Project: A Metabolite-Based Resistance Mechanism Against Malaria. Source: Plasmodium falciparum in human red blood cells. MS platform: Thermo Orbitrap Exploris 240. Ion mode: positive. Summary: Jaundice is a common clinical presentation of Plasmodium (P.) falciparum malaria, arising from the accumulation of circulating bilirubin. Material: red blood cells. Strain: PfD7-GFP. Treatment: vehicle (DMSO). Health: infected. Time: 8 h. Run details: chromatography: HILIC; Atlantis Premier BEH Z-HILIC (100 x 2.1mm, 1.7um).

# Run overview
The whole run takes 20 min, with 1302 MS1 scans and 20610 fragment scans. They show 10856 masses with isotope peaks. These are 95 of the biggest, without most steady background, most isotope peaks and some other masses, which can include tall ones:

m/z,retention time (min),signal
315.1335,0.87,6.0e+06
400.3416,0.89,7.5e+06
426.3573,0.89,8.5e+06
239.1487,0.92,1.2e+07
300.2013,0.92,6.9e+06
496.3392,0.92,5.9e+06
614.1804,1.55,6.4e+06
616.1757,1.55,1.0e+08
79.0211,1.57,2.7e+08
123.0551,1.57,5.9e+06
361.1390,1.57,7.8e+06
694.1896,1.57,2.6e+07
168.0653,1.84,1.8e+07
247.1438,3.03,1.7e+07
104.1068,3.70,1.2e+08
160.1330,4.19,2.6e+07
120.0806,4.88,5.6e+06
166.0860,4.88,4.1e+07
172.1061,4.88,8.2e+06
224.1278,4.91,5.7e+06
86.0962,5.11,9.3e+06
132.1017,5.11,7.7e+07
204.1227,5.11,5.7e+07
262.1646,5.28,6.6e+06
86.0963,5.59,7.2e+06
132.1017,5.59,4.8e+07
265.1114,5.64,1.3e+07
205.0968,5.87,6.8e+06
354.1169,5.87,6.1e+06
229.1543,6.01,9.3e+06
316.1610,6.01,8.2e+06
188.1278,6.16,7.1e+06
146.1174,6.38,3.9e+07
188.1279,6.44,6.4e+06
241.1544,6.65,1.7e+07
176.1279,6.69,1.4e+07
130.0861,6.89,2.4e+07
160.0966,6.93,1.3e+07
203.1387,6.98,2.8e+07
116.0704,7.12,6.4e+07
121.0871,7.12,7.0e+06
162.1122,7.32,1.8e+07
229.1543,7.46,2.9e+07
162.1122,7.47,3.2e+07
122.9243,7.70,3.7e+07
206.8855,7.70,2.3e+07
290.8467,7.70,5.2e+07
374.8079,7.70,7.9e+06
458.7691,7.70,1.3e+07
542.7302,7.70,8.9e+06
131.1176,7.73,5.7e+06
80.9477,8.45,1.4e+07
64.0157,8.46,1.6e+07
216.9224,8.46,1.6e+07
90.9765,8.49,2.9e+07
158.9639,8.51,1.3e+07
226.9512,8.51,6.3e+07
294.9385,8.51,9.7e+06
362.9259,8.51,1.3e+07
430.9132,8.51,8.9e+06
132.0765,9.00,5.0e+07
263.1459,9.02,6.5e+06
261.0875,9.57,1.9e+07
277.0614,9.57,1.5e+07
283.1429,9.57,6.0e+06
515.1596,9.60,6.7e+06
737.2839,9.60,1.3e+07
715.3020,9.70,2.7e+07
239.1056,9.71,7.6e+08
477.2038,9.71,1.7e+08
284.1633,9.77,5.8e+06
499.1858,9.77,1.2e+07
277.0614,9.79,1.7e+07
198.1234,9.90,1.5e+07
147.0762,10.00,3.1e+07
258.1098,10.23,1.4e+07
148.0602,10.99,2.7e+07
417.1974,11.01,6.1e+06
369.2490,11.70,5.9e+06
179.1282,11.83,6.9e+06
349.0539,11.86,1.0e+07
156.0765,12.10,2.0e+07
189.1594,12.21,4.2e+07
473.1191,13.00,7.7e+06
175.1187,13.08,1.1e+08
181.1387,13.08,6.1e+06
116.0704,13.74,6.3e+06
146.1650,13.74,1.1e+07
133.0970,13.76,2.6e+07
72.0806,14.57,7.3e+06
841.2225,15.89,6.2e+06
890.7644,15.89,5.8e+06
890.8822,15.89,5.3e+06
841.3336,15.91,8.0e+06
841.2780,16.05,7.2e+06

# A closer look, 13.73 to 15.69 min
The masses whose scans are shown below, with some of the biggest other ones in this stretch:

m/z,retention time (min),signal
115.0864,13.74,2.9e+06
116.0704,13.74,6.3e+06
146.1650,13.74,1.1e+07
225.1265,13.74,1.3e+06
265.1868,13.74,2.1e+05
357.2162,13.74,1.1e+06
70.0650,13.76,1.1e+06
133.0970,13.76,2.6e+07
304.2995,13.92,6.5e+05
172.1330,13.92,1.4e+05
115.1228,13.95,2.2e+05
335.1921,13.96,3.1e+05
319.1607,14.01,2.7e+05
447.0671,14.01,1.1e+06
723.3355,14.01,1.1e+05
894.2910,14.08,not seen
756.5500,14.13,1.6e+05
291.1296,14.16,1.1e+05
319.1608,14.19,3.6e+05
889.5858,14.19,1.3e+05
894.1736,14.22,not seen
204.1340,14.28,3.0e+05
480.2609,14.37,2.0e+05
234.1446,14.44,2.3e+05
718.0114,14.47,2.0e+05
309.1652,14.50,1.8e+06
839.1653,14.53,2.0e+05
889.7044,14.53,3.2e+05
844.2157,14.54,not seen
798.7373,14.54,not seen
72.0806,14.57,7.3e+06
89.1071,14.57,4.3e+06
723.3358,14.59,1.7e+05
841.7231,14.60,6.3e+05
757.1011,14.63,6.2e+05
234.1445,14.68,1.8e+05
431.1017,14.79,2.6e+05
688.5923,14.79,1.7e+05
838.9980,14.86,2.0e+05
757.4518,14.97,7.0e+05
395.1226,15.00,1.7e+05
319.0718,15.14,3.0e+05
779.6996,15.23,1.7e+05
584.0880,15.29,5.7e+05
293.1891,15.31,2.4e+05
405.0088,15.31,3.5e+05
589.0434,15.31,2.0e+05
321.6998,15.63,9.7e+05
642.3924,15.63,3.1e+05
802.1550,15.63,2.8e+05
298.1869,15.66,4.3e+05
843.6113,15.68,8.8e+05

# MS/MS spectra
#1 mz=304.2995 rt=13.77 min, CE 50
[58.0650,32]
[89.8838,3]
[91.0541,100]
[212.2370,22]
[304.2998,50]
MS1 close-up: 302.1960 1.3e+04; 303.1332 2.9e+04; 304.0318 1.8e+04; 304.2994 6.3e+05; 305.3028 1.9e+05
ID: Benzododecinium, CCCCCCCCCCCC[N+](C)(C)Cc1ccccc1 or a close isomer (C21H38N, [M]+). (p = 0.97). Likely class: Benzene and substituted derivatives.
Peak formulas, by exact mass: 58.0650: C3H8N+ | 91.0541: C7H7+ | 212.2370: C14H30N+ (loss of C7H8) | 304.2998: C21H38N+ (precursor)

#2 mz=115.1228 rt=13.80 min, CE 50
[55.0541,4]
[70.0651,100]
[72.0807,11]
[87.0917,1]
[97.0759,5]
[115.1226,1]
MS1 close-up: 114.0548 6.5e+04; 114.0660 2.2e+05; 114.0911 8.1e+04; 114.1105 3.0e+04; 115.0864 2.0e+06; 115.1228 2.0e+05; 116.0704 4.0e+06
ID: Likely formula C6H14N2 ([M+H]+, ion C6H15N2+). (p = 0.96).
Peak formulas, by exact mass: 70.0651: C4H8N+ (loss of C2H7N) | 72.0807: C4H10N+ (loss of C2H5N) | 115.1226: C6H15N2+ (precursor)

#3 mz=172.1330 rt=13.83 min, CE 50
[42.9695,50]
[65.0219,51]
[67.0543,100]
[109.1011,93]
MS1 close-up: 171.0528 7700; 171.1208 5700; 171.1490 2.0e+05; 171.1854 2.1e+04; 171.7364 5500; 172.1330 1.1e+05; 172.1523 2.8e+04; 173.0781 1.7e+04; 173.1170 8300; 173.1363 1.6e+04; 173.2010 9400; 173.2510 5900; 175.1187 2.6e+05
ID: Composition C9H18NO2+; not identified further. (p = 0.99).
Peak formulas, by exact mass: 67.0543: C5H7+ (loss of C4H11NO2) | 109.1011: C8H13+ (loss of CH5NO2)

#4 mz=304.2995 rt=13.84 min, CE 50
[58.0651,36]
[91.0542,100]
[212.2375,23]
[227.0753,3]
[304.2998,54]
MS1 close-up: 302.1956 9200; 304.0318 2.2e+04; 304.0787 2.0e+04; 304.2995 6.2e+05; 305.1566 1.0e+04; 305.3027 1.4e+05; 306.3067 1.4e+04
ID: Benzododecinium, CCCCCCCCCCCC[N+](C)(C)Cc1ccccc1 or a close isomer (C21H38N, [M]+). (p = 0.97). Likely class: Benzene and substituted derivatives.
Peak formulas, by exact mass: 58.0651: C3H8N+ | 91.0542: C7H7+ | 212.2375: C14H30N+ (loss of C7H8) | 304.2998: C21H38N+ (precursor)

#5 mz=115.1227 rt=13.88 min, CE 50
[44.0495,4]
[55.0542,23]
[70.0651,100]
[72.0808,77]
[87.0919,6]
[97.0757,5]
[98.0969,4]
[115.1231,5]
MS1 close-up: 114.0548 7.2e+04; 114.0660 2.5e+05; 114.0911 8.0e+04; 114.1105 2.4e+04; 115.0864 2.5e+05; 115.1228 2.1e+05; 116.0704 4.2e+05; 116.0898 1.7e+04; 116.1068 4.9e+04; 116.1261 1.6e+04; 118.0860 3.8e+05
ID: Likely formula C6H14N2 ([M+H]+, ion C6H15N2+). (p = 0.93). Likely class: Organonitrogen compounds.
Peak formulas, by exact mass: 44.0495: C2H6N+ (loss of C4H9N) | 55.0542: C4H7+ (loss of C2H8N2) | 70.0651: C4H8N+ (loss of C2H7N) | 72.0808: C4H10N+ (loss of C2H5N) | 87.0919: C4H11N2+ (loss of C2H4) | 115.1231: C6H15N2+ (precursor)

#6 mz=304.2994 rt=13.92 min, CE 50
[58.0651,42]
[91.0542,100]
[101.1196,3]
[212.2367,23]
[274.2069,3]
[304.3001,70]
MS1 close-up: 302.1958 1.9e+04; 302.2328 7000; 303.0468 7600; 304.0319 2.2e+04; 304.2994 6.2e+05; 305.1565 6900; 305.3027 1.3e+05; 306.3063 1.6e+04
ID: Composition C21H38N+; not identified further. (p = 1.00). Likely class: Benzene and substituted derivatives.
Peak formulas, by exact mass: 58.0651: C3H8N+ | 91.0542: C7H7+ | 212.2367: C14H30N+ (loss of C7H8) | 304.3001: C21H38N+ (precursor)

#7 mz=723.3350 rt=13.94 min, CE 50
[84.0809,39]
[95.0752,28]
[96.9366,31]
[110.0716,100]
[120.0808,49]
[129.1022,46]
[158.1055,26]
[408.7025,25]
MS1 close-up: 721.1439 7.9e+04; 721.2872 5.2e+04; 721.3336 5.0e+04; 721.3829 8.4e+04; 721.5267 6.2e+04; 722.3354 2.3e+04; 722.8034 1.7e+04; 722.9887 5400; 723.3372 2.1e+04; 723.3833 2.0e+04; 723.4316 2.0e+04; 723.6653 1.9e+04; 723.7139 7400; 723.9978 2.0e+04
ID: Small ions: 129.1022 C6H13N2O+, 120.0808 C8H10N+, 110.0716 C5H8N3+, 84.0809 C5H10N+. The spectrum may be mixed.

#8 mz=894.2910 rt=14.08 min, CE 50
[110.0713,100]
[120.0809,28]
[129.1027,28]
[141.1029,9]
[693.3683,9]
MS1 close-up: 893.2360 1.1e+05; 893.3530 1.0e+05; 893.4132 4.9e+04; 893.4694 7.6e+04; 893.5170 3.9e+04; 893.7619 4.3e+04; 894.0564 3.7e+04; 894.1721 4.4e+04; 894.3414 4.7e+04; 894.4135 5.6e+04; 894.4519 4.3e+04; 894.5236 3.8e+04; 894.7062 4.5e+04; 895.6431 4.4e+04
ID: Small ions: 120.0809 C8H10N+, 110.0713 C5H8N3+.

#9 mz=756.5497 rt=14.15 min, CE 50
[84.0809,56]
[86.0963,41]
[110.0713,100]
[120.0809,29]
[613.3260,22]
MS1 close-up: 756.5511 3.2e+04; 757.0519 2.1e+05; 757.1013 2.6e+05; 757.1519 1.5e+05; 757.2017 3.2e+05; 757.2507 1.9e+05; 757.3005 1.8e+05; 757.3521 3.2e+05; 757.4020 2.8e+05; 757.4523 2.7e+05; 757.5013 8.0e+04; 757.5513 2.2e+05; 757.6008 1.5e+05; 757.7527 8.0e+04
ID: Small ions: 120.0809 C8H10N+, 110.0713 C5H8N3+, 86.0963 C5H12N+, 84.0809 C5H10N+. The spectrum may be mixed.

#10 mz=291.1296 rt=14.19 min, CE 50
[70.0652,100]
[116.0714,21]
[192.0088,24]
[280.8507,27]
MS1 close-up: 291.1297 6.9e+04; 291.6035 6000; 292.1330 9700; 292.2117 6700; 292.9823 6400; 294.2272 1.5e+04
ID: Tentatively Argininosuccinic acid, N=C(NCCCC(N)C(=O)O)NC(CC(=O)O)C(=O)O or a related isomer (C10H18N4O6, [M+H]+). (p = 0.52).
Peak formulas, by exact mass: 70.0652: C4H8N+ | 116.0714: C5H10NO2+ (loss of C5H9N3O4)
Candidates for C10H18N4O6 [M+H]+, with the chance of each: Argininosuccinic acid, N=C(NCCCC(N)C(=O)O)NC(CC(=O)O)C(=O)O 41% | none of these 59%

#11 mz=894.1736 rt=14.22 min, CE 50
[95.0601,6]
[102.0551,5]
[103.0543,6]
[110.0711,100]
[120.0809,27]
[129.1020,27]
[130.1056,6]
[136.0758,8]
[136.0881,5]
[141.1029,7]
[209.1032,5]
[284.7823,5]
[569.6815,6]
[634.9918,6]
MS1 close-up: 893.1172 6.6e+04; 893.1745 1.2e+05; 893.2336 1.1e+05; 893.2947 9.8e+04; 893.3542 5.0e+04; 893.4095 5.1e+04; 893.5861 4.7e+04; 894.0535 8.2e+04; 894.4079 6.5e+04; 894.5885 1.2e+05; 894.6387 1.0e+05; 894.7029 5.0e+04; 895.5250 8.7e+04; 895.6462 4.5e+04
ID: Small ions: 136.0758 C8H10NO+, 129.1020 C6H13N2O+, 120.0809 C8H10N+, 110.0711 C5H8N3+, 103.0543 C8H7+, 102.0551 C4H8NO2+, 95.0601 C5H7N2+.

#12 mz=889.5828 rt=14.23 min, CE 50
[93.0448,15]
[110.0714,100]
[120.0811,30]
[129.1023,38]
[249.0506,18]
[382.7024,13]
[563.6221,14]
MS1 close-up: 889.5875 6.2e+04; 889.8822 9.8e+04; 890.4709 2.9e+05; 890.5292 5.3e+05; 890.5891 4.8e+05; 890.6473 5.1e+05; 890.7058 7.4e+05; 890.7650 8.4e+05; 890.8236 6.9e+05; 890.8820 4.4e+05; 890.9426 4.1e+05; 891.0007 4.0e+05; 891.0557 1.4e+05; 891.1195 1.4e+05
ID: Small ions: 129.1023 C6H13N2O+, 120.0811 C8H10N+, 110.0714 C5H8N3+, 93.0448 C5H5N2+. The spectrum may be mixed.

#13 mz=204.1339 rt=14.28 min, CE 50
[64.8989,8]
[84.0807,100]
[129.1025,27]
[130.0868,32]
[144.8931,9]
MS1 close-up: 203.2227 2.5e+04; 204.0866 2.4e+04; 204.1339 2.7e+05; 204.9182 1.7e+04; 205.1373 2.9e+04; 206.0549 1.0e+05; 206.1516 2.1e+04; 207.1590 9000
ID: Likely formula C8H17N3O3 ([M+H]+, ion C8H18N3O3+). (p = 0.97). Likely class: Carboxylic acids and derivatives.
Peak formulas, by exact mass: 84.0807: C5H10N+ (loss of C3H8N2O3) | 129.1025: C6H13N2O+ (loss of C2H5NO2) | 130.0868: C6H12NO2+ (loss of C2H6N2O)
Candidates for C8H17N3O3 [M+H]+, with the chance of each: GK dipeptide, NCCCCC(NC(=O)CN)C(=O)O 51% | lysylglycine, NCCCCC(N)C(=O)NCC(=O)O 10% | none of these 39%

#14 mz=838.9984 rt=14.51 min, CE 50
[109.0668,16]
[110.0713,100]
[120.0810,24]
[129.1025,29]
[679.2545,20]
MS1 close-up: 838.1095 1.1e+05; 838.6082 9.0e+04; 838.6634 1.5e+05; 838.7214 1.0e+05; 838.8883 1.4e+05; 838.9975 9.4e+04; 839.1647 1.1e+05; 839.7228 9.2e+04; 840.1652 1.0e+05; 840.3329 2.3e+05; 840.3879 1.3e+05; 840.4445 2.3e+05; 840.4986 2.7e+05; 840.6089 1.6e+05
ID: Small ions: 129.1025 C6H13N2O+, 120.0810 C8H10N+, 110.0713 C5H8N3+. The spectrum may be mixed.

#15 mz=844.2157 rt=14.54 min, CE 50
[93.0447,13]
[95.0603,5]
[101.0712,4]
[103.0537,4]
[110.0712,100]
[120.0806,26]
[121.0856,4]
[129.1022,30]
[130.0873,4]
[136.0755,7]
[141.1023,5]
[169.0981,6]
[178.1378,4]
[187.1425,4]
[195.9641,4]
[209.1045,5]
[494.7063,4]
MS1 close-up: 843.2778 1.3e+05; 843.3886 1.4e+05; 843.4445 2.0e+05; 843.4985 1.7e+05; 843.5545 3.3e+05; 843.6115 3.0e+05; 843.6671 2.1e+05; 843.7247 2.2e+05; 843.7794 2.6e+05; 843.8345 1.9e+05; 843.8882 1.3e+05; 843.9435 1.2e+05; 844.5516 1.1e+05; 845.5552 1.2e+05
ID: Small ions: 141.1023 C7H13N2O+, 136.0755 C8H10NO+, 129.1022 C6H13N2O+, 120.0806 C8H10N+, 110.0712 C5H8N3+, 95.0603 C5H7N2+, 93.0447 C5H5N2+.

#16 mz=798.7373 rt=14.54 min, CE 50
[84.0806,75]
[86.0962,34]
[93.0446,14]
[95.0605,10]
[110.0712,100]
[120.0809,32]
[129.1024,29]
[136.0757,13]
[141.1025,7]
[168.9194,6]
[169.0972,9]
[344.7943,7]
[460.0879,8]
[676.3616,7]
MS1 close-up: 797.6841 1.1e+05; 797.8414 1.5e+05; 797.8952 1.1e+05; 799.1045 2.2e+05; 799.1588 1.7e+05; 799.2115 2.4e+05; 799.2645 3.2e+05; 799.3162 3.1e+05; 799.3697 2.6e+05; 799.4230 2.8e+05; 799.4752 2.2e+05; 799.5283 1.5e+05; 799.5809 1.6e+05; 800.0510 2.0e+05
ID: Small ions: 169.0972 C8H13N2O2+, 141.1025 C7H13N2O+, 136.0757 C8H10NO+, 129.1024 C6H13N2O+, 120.0809 C8H10N+, 110.0712 C5H8N3+, 95.0605 C5H7N2+, 93.0446 C5H5N2+, 86.0962 C5H12N+, 84.0806 C5H10N+.

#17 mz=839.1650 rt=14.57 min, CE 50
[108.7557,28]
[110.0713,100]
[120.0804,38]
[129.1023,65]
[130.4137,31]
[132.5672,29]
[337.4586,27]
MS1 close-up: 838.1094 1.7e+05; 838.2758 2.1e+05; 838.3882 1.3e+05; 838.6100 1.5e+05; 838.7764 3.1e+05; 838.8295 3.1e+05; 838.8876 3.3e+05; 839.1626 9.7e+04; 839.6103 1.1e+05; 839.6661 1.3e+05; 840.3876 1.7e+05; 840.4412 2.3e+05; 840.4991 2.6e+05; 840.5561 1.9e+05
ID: Tentative composition C25H43N7O17P3S+. What was isolated is the M+1 isotope of that ion. (p = 0.71) The spectrum may be mixed.

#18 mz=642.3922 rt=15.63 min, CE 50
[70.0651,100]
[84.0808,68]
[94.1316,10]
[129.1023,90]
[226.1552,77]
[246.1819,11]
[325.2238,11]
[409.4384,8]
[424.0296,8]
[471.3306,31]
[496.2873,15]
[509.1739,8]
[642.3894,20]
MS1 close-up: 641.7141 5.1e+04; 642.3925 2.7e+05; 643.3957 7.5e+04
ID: Small ions: 129.1023 C6H13N2O+, 84.0808 C5H10N+, 70.0651 C4H8N+.

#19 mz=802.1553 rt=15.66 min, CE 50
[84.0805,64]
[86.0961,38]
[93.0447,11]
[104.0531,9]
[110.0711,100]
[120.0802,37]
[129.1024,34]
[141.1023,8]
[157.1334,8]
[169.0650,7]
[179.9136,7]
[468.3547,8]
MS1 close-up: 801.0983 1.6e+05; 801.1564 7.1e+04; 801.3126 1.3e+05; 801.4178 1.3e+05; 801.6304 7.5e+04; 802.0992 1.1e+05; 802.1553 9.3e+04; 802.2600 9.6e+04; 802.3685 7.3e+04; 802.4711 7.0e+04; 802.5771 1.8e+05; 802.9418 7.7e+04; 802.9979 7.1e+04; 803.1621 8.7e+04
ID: Small ions: 157.1334 C8H17N2O+, 141.1023 C7H13N2O+, 129.1024 C6H13N2O+, 110.0711 C5H8N3+, 93.0447 C5H5N2+, 86.0961 C5H12N+, 84.0805 C5H10N+. The spectrum may be mixed.

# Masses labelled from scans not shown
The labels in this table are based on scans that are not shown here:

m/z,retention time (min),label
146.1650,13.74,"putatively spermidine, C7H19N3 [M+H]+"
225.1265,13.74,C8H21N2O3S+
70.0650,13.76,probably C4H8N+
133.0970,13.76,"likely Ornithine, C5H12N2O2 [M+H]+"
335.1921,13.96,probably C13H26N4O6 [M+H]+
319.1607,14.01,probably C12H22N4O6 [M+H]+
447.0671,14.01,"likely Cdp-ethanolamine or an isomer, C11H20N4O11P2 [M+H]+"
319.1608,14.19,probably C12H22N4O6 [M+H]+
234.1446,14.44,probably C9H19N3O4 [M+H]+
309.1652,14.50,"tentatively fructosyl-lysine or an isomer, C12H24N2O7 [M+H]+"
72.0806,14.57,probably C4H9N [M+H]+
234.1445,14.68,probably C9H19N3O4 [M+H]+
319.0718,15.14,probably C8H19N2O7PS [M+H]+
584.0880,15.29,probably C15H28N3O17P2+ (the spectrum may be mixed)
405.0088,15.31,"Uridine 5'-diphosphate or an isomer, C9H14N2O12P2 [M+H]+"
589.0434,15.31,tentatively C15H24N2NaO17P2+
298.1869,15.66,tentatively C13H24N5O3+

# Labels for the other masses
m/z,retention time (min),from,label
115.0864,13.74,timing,probably [M+H-H2O]+ of the molecule that gives 133.0970 (likely Ornithine)
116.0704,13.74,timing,probably [M+H-NH3]+ of the molecule that gives 133.0970 (likely Ornithine)
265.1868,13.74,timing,probably [2M+H]+ of the molecule that gives 133.0970 (likely Ornithine)
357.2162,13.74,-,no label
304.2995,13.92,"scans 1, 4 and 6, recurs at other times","Benzododecinium or an isomer, C21H38N [M]+, usually a lab contaminant (perhaps background, or a peak's tail)"
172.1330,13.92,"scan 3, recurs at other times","C9H18NO2+ (perhaps background, or a peak's tail)"
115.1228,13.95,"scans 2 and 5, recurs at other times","probably C6H14N2 [M+H]+ (perhaps background, or a peak's tail)"
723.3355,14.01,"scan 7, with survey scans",probably an isotope peak of 721.3353
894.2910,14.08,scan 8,no label
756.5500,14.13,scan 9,no label
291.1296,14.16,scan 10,"tentatively Argininosuccinic acid or an isomer, C10H18N4O6 [M+H]+"
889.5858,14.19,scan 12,no label
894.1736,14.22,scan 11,no label
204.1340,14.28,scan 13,probably C8H17N3O3 [M+H]+
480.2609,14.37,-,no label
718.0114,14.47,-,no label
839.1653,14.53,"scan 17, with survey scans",probably an isotope peak of 838.8312
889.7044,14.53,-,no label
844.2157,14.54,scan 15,no label
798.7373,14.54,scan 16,no label
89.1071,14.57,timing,probably [M+NH4]+ of the molecule that gives 72.0806 (C4H9N)
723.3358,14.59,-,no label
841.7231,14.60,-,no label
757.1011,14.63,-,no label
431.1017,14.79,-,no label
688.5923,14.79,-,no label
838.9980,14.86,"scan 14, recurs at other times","no label (perhaps background, or a peak's tail)"
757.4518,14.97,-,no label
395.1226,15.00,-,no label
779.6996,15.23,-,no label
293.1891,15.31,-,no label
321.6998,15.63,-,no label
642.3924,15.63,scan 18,no label
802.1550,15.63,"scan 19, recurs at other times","no label (perhaps background, or a peak's tail)"
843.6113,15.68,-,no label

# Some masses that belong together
- At 13.76 min, 4 masses probably come from one molecule, likely Ornithine (C5H12N2O2): 133.0970 [M+H]+, 115.0864 [M+H-H2O]+, 265.1868 [2M+H]+ and 116.0704 [M+H-NH3]+.
- At 14.57 min, 2 masses probably come from one molecule, C4H9N: 72.0806 [M+H]+ and 89.1071 [M+NH4]+.